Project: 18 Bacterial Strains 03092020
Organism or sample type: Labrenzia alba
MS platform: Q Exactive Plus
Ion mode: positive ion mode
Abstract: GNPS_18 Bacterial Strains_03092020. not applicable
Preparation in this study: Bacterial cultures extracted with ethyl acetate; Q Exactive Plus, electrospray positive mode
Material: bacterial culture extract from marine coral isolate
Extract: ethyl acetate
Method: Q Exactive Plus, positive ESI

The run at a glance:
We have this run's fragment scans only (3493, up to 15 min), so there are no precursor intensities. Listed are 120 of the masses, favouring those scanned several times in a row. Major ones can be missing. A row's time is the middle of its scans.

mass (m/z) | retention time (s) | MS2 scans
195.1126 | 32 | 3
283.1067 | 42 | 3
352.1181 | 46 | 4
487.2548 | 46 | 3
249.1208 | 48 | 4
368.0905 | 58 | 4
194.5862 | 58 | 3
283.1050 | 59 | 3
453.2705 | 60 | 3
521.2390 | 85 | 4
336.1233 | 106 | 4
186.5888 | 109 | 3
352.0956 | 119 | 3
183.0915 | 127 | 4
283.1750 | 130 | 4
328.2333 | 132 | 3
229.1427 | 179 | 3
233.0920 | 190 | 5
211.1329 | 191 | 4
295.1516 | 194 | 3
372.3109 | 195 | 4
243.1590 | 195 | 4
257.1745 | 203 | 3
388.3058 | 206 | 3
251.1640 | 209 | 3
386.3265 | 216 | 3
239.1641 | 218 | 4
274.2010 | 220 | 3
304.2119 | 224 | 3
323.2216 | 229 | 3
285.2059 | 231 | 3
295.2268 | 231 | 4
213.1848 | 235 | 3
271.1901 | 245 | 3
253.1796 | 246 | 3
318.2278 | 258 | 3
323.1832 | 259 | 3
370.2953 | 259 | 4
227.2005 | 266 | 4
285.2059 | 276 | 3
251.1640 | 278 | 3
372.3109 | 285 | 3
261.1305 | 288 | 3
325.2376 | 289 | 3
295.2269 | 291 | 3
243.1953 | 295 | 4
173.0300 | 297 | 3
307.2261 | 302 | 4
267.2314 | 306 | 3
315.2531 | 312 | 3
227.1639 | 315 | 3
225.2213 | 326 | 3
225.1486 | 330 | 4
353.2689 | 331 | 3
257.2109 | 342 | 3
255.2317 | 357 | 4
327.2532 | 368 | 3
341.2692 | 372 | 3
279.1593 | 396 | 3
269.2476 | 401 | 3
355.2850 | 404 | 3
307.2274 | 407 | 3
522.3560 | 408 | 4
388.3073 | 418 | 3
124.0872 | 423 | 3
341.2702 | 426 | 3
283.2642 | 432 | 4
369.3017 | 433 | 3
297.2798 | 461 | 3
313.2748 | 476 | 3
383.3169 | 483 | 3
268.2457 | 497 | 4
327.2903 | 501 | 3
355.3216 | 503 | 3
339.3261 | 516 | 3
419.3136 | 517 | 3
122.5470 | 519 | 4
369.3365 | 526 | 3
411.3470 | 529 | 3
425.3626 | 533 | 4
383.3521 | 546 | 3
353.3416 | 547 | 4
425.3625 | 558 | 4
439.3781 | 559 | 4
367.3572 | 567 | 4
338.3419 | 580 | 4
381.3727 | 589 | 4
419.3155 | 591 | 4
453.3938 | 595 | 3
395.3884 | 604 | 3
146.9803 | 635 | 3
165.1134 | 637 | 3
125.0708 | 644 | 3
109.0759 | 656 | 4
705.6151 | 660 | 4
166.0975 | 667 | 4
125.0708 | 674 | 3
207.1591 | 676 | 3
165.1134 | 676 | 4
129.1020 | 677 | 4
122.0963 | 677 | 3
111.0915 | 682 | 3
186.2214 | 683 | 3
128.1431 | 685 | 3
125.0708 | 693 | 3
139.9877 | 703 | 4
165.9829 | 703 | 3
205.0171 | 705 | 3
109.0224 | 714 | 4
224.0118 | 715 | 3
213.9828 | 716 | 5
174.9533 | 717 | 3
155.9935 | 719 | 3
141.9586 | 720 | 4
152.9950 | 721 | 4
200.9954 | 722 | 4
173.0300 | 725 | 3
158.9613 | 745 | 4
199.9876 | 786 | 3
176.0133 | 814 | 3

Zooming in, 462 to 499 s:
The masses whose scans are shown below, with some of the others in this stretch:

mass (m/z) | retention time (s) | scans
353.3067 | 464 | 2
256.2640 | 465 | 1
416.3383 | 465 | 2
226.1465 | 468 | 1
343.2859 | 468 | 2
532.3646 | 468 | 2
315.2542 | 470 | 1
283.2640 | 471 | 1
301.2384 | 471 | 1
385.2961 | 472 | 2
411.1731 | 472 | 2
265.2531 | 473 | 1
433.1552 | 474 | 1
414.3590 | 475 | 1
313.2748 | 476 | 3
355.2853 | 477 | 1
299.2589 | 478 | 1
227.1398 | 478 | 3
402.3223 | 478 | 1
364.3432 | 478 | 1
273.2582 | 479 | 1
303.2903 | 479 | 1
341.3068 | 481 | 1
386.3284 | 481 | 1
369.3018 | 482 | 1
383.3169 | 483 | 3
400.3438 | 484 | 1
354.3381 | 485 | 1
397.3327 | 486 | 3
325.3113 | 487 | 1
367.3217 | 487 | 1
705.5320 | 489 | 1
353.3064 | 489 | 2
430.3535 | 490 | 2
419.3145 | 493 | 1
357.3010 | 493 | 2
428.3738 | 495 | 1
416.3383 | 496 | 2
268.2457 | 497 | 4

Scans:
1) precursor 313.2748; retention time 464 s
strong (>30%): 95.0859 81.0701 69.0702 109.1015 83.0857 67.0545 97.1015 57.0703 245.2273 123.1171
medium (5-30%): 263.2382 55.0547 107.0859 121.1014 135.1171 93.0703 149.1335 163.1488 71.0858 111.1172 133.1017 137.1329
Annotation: The ion is C19H37O3+. Estimated probability 1.00.
Assigned peaks:
263.2382: C18H31O+
245.2273: C18H29+
163.1488: C12H19+
149.1335: C11H17+
137.1329: C10H17+ (C9H20O3 lost)
135.1171: C10H15+
133.1017: C10H13+
123.1171: C9H15+ (C10H22O3 lost)
111.1172: C8H15+
109.1015: C8H13+
107.0859: C8H11+
97.1015: C7H13+
95.0859: C7H11+
93.0703: C7H9+
83.0857: C6H11+
81.0701: C6H9+
71.0858: C5H11+
69.0702: C5H9+
67.0545: C5H7+
57.0703: C4H9+
55.0547: C4H7+

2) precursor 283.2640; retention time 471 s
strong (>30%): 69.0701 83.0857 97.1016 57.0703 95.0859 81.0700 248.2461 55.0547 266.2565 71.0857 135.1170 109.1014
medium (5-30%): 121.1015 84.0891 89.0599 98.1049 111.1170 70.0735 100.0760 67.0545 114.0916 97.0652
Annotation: The ion is C18H35O2+. Possibly formed in the source. Estimated probability 1.00.
Assigned peaks:
135.1170: C10H15+
111.1170: C8H15+ (C10H20O2 lost)
109.1014: C8H13+ (C10H22O2 lost)
97.1016: C7H13+ (C11H22O2 lost)
97.0652: C6H9O+ (C12H26O lost)
95.0859: C7H11+ (C11H24O2 lost)
83.0857: C6H11+
81.0700: C6H9+
71.0857: C5H11+
69.0701: C5H9+
67.0545: C5H7+
57.0703: C4H9+
55.0547: C4H7+

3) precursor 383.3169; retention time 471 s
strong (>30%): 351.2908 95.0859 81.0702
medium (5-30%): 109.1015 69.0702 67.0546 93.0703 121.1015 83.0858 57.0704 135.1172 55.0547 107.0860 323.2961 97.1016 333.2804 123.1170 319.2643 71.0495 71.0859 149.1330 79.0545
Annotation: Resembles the [M+H-H2O]+ spectrum of FA 18:1;O methyl ester (m/z 295.2632); the precursor differs by +C4H8O2. That gives C23H43O4+. The link is tentative.
Assigned peaks:
351.2908: C22H39O3+ (CH4O lost)
333.2804: C22H37O2+
149.1330: C11H17+
135.1172: C10H15+
123.1170: C9H15+
109.1015: C8H13+
107.0860: C8H11+
97.1016: C7H13+
95.0859: C7H11+
93.0703: C7H9+
83.0858: C6H11+
81.0702: C6H9+
79.0545: C6H7+
71.0859: C5H11+
69.0702: C5H9+
67.0546: C5H7+
57.0704: C4H9+
55.0547: C4H7+

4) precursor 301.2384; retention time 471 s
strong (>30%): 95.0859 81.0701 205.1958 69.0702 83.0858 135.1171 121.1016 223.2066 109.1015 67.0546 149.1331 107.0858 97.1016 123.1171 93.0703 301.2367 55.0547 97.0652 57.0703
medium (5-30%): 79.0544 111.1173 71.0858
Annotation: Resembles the [M+H]+ spectrum of MG 16:1 (m/z 329.2686); the precursor differs by -C2H4. That gives C17H32O4 ([M+H]+). Reads as C2H4 fewer (chain two carbons shorter). The formula is firmer than the structure.
Assigned peaks:
301.2367: C17H33O4+ precursor
149.1331: C11H17+
135.1171: C10H15+
123.1171: C9H15+ (C8H18O4 lost)
111.1173: C8H15+ (C9H18O4 lost)
109.1015: C8H13+ (C9H20O4 lost)
107.0858: C8H11+
97.1016: C7H13+
97.0652: C6H9O+
95.0859: C7H11+
93.0703: C7H9+
83.0858: C6H11+
81.0701: C6H9+
79.0544: C6H7+
71.0858: C5H11+
69.0702: C5H9+
67.0546: C5H7+
57.0703: C4H9+
55.0547: C4H7+

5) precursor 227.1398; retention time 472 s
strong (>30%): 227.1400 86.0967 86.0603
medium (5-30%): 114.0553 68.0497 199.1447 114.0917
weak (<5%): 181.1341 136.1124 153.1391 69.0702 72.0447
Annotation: Level 3: C11H18N2O3 | [M+H]+ | cyclo(L-Leu-L-4-Hyp) or isomer | CC(C)CC1NC(=O)C2CC(O)CN2C1=O. (Organic acids and derivatives > Carboxylic acids and derivatives).
Assigned peaks:
227.1400: C11H19N2O3+ precursor
199.1447: C10H19N2O2+ (CO lost)
181.1341: C10H17N2O+ (CH2O2 lost)
153.1391: C9H17N2+ (C2H2O3 lost)
136.1124: C9H14N+ (C2H5NO3 lost)
114.0917: C6H12NO+ (C5H7NO2 lost)
114.0553: C5H8NO2+ (C6H11NO lost)
86.0967: C5H12N+ (C6H7NO3 lost)
86.0603: C4H8NO+ (C7H11NO2 lost)
68.0497: C4H6N+ (C7H13NO3 lost)

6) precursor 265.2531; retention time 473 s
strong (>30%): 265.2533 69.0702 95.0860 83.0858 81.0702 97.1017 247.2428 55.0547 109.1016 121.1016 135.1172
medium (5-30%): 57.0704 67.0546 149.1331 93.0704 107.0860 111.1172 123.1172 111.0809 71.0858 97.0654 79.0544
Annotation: The ion is C18H33O+. Estimated probability 1.00.
Assigned peaks:
265.2533: C18H33O+ precursor
247.2428: C18H31+ (H2O lost)
149.1331: C11H17+ (C7H16O lost)
135.1172: C10H15+ (C8H18O lost)
123.1172: C9H15+ (C9H18O lost)
111.1172: C8H15+ (C10H18O lost)
111.0809: C7H11O+ (C11H22 lost)
109.1016: C8H13+ (C10H20O lost)
107.0860: C8H11+ (C10H22O lost)
97.1017: C7H13+ (C11H20O lost)
97.0654: C6H9O+ (C12H24 lost)
95.0860: C7H11+ (C11H22O lost)
93.0704: C7H9+ (C11H24O lost)
83.0858: C6H11+ (C12H22O lost)
81.0702: C6H9+ (C12H24O lost)
79.0544: C6H7+ (C12H26O lost)
71.0858: C5H11+ (C13H22O lost)
69.0702: C5H9+ (C13H24O lost)
67.0546: C5H7+ (C13H26O lost)
57.0704: C4H9+
55.0547: C4H7+

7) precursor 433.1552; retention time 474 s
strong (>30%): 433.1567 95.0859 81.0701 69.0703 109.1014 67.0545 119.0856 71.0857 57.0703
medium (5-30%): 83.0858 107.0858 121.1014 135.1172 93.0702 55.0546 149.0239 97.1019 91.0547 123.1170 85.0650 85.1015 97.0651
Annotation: Tentatively Trixylyl phosphate, Cc1cc(C)cc(OP(=O)(Oc2ccc(C)cc2C)Oc2cccc(C)c2C)c1 or a related isomer (C24H27O4P, [M+Na]+). Another ion of the same compound would help confirm this. Estimated probability 0.50.
Assigned peaks:
433.1567: C24H27NaO4P+ precursor
135.1172: C10H15+
123.1170: C9H15+
119.0856: C9H11+
109.1014: C8H13+
107.0858: C8H11+
97.1019: C7H13+
97.0651: C6H9O+
95.0859: C7H11+
93.0702: C7H9+
91.0547: C7H7+
85.1015: C6H13+
85.0650: C5H9O+
83.0858: C6H11+
81.0701: C6H9+
71.0857: C5H11+
69.0703: C5H9+
67.0545: C5H7+
57.0703: C4H9+
55.0546: C4H7+

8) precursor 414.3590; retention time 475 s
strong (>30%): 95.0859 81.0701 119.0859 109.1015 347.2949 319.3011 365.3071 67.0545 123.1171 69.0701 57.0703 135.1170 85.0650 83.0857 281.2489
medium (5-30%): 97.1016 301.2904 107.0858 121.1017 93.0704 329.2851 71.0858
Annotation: C24H48NO4+; most likely C24H44O4 as [M+NH4]+. No structure assigned. Estimated probability 0.98.
Assigned peaks:
347.2949: C23H39O2+
329.2851: C23H37O+
319.3011: C22H39O+
301.2904: C22H37+
281.2489: C18H33O2+ (C6H15NO2 lost)
135.1170: C10H15+
123.1171: C9H15+
119.0859: C9H11+
109.1015: C8H13+
107.0858: C8H11+
97.1016: C7H13+
95.0859: C7H11+
93.0704: C7H9+
85.0650: C5H9O+
83.0857: C6H11+
81.0701: C6H9+
71.0858: C5H11+
69.0701: C5H9+
67.0545: C5H7+
57.0703: C4H9+

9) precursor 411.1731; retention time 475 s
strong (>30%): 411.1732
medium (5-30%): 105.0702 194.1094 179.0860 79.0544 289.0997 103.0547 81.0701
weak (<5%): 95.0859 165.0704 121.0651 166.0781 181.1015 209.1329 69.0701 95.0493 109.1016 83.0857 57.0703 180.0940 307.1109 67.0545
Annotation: Elutes with scan 7, and together they fit one molecule, C24H27O4P, as [M+Na]+ there and [M+H]+ here. Tentatively Trixylyl phosphate, Cc1cc(C)cc(OP(=O)(Oc2ccc(C)cc2C)Oc2cccc(C)c2C)c1 or a related isomer (C24H27O4P, [M+H]+). Estimated probability 0.59. Likely class: Organic phosphoric acids and derivatives.
Assigned peaks:
411.1732: C24H28O4P+ precursor
289.0997: C16H18O3P+ (C8H10O lost)
209.1329: C16H17+
194.1094: C15H14+•
181.1015: C14H13+
179.0860: C14H11+
166.0781: C13H10+•
165.0704: C13H9+
121.0651: C8H9O+
109.1016: C8H13+
105.0702: C8H9+
103.0547: C8H7+
95.0859: C7H11+
95.0493: C6H7O+
83.0857: C6H11+
81.0701: C6H9+
79.0544: C6H7+
69.0701: C5H9+
67.0545: C5H7+
57.0703: C4H9+

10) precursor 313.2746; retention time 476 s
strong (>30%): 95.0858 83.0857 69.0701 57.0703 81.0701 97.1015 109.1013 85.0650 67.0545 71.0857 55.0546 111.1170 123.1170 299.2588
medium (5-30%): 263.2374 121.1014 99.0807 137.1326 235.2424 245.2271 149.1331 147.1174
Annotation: The ion is C19H37O3+. Estimated probability 1.00. Likely class: Fatty Acyls.
Assigned peaks:
299.2588: C18H35O3+ (CH2 lost)
263.2374: C18H31O+
245.2271: C18H29+
235.2424: C17H31+ (C2H6O3 lost)
149.1331: C11H17+
147.1174: C11H15+
137.1326: C10H17+ (C9H20O3 lost)
123.1170: C9H15+ (C10H22O3 lost)
111.1170: C8H15+
109.1013: C8H13+
99.0807: C6H11O+
97.1015: C7H13+
95.0858: C7H11+
85.0650: C5H9O+
83.0857: C6H11+
81.0701: C6H9+
71.0857: C5H11+
69.0701: C5H9+
67.0545: C5H7+
57.0703: C4H9+
55.0546: C4H7+

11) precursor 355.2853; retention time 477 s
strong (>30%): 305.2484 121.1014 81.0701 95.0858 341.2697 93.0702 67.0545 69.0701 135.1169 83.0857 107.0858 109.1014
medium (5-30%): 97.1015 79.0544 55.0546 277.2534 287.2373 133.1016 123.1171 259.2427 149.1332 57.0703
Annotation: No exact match. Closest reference: FA 20:3;O2 ([M+H]+ 339.2530), shifted by +16.0313 (+CH4). That gives C21H38O4 ([M+H]+). The scaffold is a hypothesis.
Assigned peaks:
149.1332: C11H17+
135.1169: C10H15+
133.1016: C10H13+
123.1171: C9H15+
109.1014: C8H13+
107.0858: C8H11+
97.1015: C7H13+
95.0858: C7H11+
93.0702: C7H9+
83.0857: C6H11+
81.0701: C6H9+
79.0544: C6H7+
69.0701: C5H9+
67.0545: C5H7+
57.0703: C4H9+
55.0546: C4H7+

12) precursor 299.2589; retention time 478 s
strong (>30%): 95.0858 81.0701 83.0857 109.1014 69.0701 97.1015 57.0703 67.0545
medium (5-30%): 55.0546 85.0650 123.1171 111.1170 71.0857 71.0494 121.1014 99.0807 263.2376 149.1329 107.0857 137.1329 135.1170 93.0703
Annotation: The ion is C18H35O3+. Estimated probability 1.00.
Assigned peaks:
263.2376: C18H31O+ (2 H2O lost)
149.1329: C11H17+
137.1329: C10H17+ (C8H18O3 lost)
135.1170: C10H15+
123.1171: C9H15+ (C9H20O3 lost)
111.1170: C8H15+ (C10H20O3 lost)
109.1014: C8H13+ (C10H22O3 lost)
107.0857: C8H11+
99.0807: C6H11O+
97.1015: C7H13+
95.0858: C7H11+
93.0703: C7H9+
85.0650: C5H9O+
83.0857: C6H11+
81.0701: C6H9+
71.0857: C5H11+
71.0494: C4H7O+
69.0701: C5H9+
67.0545: C5H7+
57.0703: C4H9+
55.0546: C4H7+

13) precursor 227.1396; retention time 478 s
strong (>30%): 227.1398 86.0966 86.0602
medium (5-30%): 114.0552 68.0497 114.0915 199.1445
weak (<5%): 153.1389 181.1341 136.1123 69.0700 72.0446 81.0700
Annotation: C11H18N2O3, [M+H]+: cyclo(L-Leu-L-4-Hyp) or an isomer (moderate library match). CC(C)CC1NC(=O)C2CC(O)CN2C1=O. Class: Organic acids and derivatives > Carboxylic acids and derivatives.
Assigned peaks:
227.1398: C11H19N2O3+ precursor
199.1445: C10H19N2O2+ (CO lost)
181.1341: C10H17N2O+ (CH2O2 lost)
153.1389: C9H17N2+ (C2H2O3 lost)
136.1123: C9H14N+ (C2H5NO3 lost)
114.0915: C6H12NO+ (C5H7NO2 lost)
114.0552: C5H8NO2+ (C6H11NO lost)
86.0966: C5H12N+ (C6H7NO3 lost)
86.0602: C4H8NO+ (C7H11NO2 lost)
72.0446: C3H6NO+ (C8H13NO2 lost)
68.0497: C4H6N+ (C7H13NO3 lost)

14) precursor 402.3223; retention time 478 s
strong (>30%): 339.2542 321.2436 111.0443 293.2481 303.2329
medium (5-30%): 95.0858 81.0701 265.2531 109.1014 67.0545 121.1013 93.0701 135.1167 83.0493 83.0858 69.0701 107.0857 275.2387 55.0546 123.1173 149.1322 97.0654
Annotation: C22H44NO5+; most likely C22H40O5 as [M+NH4]+. No structure assigned. Estimated probability 0.98.
Assigned peaks:
339.2542: C20H35O4+
321.2436: C20H33O3+
303.2329: C20H31O2+
293.2481: C19H33O2+
265.2531: C18H33O+ (C4H11NO4 lost)
149.1322: C11H17+
135.1167: C10H15+
123.1173: C9H15+
111.0443: C6H7O2+
109.1014: C8H13+
107.0857: C8H11+
97.0654: C6H9O+
95.0858: C7H11+
93.0701: C7H9+
83.0858: C6H11+
83.0493: C5H7O+
81.0701: C6H9+
69.0701: C5H9+
67.0545: C5H7+
55.0546: C4H7+

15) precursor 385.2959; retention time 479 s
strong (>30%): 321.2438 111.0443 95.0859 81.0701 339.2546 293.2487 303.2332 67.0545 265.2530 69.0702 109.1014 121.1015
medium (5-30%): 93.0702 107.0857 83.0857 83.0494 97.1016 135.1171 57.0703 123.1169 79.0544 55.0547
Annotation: The ion is C22H41O5+. Estimated probability 0.99.
Assigned peaks:
339.2546: C20H35O4+ (C2H6O lost)
321.2438: C20H33O3+
303.2332: C20H31O2+
293.2487: C19H33O2+ (C3H8O3 lost)
265.2530: C18H33O+ (C4H8O4 lost)
135.1171: C10H15+
123.1169: C9H15+
111.0443: C6H7O2+
109.1014: C8H13+
107.0857: C8H11+
97.1016: C7H13+
95.0859: C7H11+
93.0702: C7H9+
83.0857: C6H11+
83.0494: C5H7O+
81.0701: C6H9+
79.0544: C6H7+
69.0702: C5H9+
67.0545: C5H7+
57.0703: C4H9+
55.0547: C4H7+

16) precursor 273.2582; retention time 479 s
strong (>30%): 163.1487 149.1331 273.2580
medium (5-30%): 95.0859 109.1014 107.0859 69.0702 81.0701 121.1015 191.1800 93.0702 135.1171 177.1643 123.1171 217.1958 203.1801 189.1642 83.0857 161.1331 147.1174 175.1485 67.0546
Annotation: The ion is C20H33+. Estimated probability 1.00.
Assigned peaks:
273.2580: C20H33+ precursor
217.1958: C16H25+ (C4H8 lost)
203.1801: C15H23+ (C5H10 lost)
191.1800: C14H23+ (C6H10 lost)
189.1642: C14H21+ (C6H12 lost)
177.1643: C13H21+ (C7H12 lost)
175.1485: C13H19+ (C7H14 lost)
163.1487: C12H19+ (C8H14 lost)
161.1331: C12H17+ (C8H16 lost)
149.1331: C11H17+ (C9H16 lost)
147.1174: C11H15+ (C9H18 lost)
135.1171: C10H15+ (C10H18 lost)
123.1171: C9H15+ (C11H18 lost)
109.1014: C8H13+ (C12H20 lost)
107.0859: C8H11+ (C12H22 lost)
95.0859: C7H11+ (C13H22 lost)
93.0702: C7H9+ (C13H24 lost)
83.0857: C6H11+ (C14H22 lost)
81.0701: C6H9+ (C14H24 lost)
69.0702: C5H9+
67.0546: C5H7+

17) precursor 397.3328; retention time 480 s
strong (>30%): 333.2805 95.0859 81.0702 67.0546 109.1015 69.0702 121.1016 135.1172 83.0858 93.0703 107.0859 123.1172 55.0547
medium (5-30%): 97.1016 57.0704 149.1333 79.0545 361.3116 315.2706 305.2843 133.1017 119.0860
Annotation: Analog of FA 22:1; mass difference +58.0055, +C2H2O2. That gives C24H44O4 ([M+H]+). The scaffold is a hypothesis.
Assigned peaks:
361.3116: C24H41O2+ (2 H2O lost)
149.1333: C11H17+
135.1172: C10H15+
123.1172: C9H15+
109.1015: C8H13+
107.0859: C8H11+
97.1016: C7H13+
95.0859: C7H11+
93.0703: C7H9+
83.0858: C6H11+
81.0702: C6H9+
79.0545: C6H7+
69.0702: C5H9+
67.0546: C5H7+
57.0704: C4H9+
55.0547: C4H7+

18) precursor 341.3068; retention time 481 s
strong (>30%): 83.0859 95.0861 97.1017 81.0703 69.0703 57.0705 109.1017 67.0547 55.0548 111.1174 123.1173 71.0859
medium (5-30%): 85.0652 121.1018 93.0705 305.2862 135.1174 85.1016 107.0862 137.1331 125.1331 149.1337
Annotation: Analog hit: FA 22:1 | [M+H]+ | delta +1.9793 | +O -CH2. Likely C21H40O3, observed as [M+H]+.
Assigned peaks:
137.1331: C10H17+
135.1174: C10H15+
125.1331: C9H17+
123.1173: C9H15+
111.1174: C8H15+
109.1017: C8H13+
107.0862: C8H11+
97.1017: C7H13+
95.0861: C7H11+
93.0705: C7H9+
85.1016: C6H13+
85.0652: C5H9O+
83.0859: C6H11+
81.0703: C6H9+
71.0859: C5H11+
69.0703: C5H9+
67.0547: C5H7+
57.0705: C4H9+
55.0548: C4H7+

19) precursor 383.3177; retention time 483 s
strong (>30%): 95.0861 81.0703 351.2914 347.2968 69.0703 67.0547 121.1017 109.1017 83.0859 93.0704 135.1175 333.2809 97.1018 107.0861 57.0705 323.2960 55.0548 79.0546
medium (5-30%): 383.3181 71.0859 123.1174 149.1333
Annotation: The ion is C23H43O4+. Estimated probability 0.98.
Assigned peaks:
383.3181: C23H43O4+ precursor
323.2960: C21H39O2+ (C2H4O2 lost)
149.1333: C11H17+
135.1175: C10H15+
123.1174: C9H15+
109.1017: C8H13+
107.0861: C8H11+
97.1018: C7H13+
95.0861: C7H11+
93.0704: C7H9+
83.0859: C6H11+
81.0703: C6H9+
79.0546: C6H7+
71.0859: C5H11+
69.0703: C5H9+
67.0547: C5H7+
57.0705: C4H9+
55.0548: C4H7+
Candidates for C23H42O4 [M+H]+, with the chance of each:
0.10 [(E,2S)-2-hydroxy-4-oxohenicos-12-enyl] acetate, CCCCCCCCC=CCCCCCCCC(=O)CC(O)COC(C)=O
0.90 not listed

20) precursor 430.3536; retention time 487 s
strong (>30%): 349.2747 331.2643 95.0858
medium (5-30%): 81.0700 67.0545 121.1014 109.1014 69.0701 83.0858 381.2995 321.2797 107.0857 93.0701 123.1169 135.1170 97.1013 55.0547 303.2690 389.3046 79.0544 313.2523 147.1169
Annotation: The ion is C24H48NO5+. Estimated probability 1.00.
Assigned peaks:
381.2995: C23H41O4+
349.2747: C22H37O3+
331.2643: C22H35O2+
321.2797: C21H37O2+
313.2523: C22H33O+
303.2690: C21H35O+
147.1169: C11H15+
135.1170: C10H15+
123.1169: C9H15+
109.1014: C8H13+
107.0857: C8H11+
97.1013: C7H13+
95.0858: C7H11+
93.0701: C7H9+
83.0858: C6H11+
81.0700: C6H9+
79.0544: C6H7+
69.0701: C5H9+
67.0545: C5H7+
55.0547: C4H7+

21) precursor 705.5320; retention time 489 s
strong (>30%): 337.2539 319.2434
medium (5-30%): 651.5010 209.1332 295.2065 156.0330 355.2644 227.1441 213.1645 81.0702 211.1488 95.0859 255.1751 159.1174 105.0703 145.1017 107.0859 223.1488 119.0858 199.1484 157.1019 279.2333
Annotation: Precursor loses 3 H2O to 651.5010. Candidate ion formulas, none certain: C42H73O8+, score 0.52. The first would be C42H72O8 as [M+H]+. Under C42H73O8+: peaks explained: 651.5010 C42H67O5+, 355.2644 C24H35O2+, 337.2539 C24H33O+, 319.2434 C24H31+, 295.2065 C21H27O+, 279.2333 C18H31O2+, 255.1751 C18H23O+, 227.1441 C16H19O+, 223.1488 C17H19+, 213.1645 C16H21+, 211.1488 C16H19+, 209.1332 C16H17+, 199.1484 C15H19+, 159.1174 C12H15+, 157.1019 C12H13+, 145.1017 C11H13+, 119.0858 C9H11+, 107.0859 C8H11+, 105.0703 C8H9+, 95.0859 C7H11+, 81.0702 C6H9+.

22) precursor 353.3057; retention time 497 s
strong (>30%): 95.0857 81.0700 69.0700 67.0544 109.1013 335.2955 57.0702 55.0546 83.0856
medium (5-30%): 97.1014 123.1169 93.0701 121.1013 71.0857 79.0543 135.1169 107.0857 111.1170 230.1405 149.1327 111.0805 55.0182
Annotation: Likely the lipid MG 19:1 (C22H42O4, [M+H-H2O]+). Estimated probability 0.84.
Assigned peaks:
335.2955: C22H39O2+ (H2O lost)
149.1327: C11H17+
135.1169: C10H15+
123.1169: C9H15+
111.1170: C8H15+
111.0805: C7H11O+
109.1013: C8H13+
107.0857: C8H11+
97.1014: C7H13+
95.0857: C7H11+
93.0701: C7H9+
83.0856: C6H11+
81.0700: C6H9+
79.0543: C6H7+
71.0857: C5H11+
69.0700: C5H9+
67.0544: C5H7+
57.0702: C4H9+
55.0546: C4H7+
55.0182: C3H3O+

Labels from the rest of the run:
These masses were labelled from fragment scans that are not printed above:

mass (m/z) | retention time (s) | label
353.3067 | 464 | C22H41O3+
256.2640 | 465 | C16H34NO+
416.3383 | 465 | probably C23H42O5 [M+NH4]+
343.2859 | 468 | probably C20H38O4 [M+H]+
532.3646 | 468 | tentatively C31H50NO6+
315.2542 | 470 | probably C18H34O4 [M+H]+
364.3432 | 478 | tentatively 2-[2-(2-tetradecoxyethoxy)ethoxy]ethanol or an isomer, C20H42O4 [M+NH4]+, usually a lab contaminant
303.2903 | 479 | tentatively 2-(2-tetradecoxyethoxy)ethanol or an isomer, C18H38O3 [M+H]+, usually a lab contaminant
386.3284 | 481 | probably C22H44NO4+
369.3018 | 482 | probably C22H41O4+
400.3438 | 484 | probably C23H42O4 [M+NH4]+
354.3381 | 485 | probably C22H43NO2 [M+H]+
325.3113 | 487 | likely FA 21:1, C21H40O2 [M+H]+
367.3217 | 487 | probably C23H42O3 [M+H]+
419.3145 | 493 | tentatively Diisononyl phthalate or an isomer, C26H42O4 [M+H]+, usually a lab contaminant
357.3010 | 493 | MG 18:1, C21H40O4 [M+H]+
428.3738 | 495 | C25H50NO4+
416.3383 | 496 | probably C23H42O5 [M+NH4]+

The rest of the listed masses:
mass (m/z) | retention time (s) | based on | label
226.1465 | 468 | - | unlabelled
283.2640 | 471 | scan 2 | C18H35O2+
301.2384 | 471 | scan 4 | probably C17H32O4 [M+H]+
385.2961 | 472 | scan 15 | C22H41O5+
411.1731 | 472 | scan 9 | tentatively Trixylyl phosphate or an isomer, C24H27O4P [M+H]+, usually a lab contaminant
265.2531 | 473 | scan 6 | C18H33O+
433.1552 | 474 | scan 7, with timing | probably [M+Na]+ of the molecule that gives 411.1731 (tentatively Trixylyl phosphate or an isomer), usually a lab contaminant
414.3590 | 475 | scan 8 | probably C24H44O4 [M+NH4]+
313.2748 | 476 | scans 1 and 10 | C19H37O3+
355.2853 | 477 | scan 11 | probably C21H38O4 [M+H]+
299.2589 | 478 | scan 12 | C18H35O3+
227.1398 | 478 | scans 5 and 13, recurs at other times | tentatively cyclo(L-Leu-L-4-Hyp) or an isomer, C11H18N2O3 [M+H]+ (perhaps background, or a peak's tail)
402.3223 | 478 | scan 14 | probably C22H40O5 [M+NH4]+
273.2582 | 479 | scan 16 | C20H33+
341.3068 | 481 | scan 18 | probably C21H40O3 [M+H]+
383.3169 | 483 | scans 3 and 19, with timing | probably [M+H]+ of the molecule that gives 400.3438 (C23H42O4)
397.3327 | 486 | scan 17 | probably C24H44O4 [M+H]+
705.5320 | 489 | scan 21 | unlabelled
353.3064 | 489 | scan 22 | likely MG 19:1, C22H42O4 [M+H-H2O]+
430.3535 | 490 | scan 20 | C24H48NO5+
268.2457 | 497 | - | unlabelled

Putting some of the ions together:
- At 472 s, 2 masses probably come from one molecule, tentatively Trixylyl phosphate or an isomer (C24H27O4P), usually a lab contaminant: 411.1731 [M+H]+ and 433.1552 [M+Na]+.
- At 484 s, 2 masses probably come from one molecule, C23H42O4: 400.3438 [M+NH4]+ and 383.3169 [M+H]+.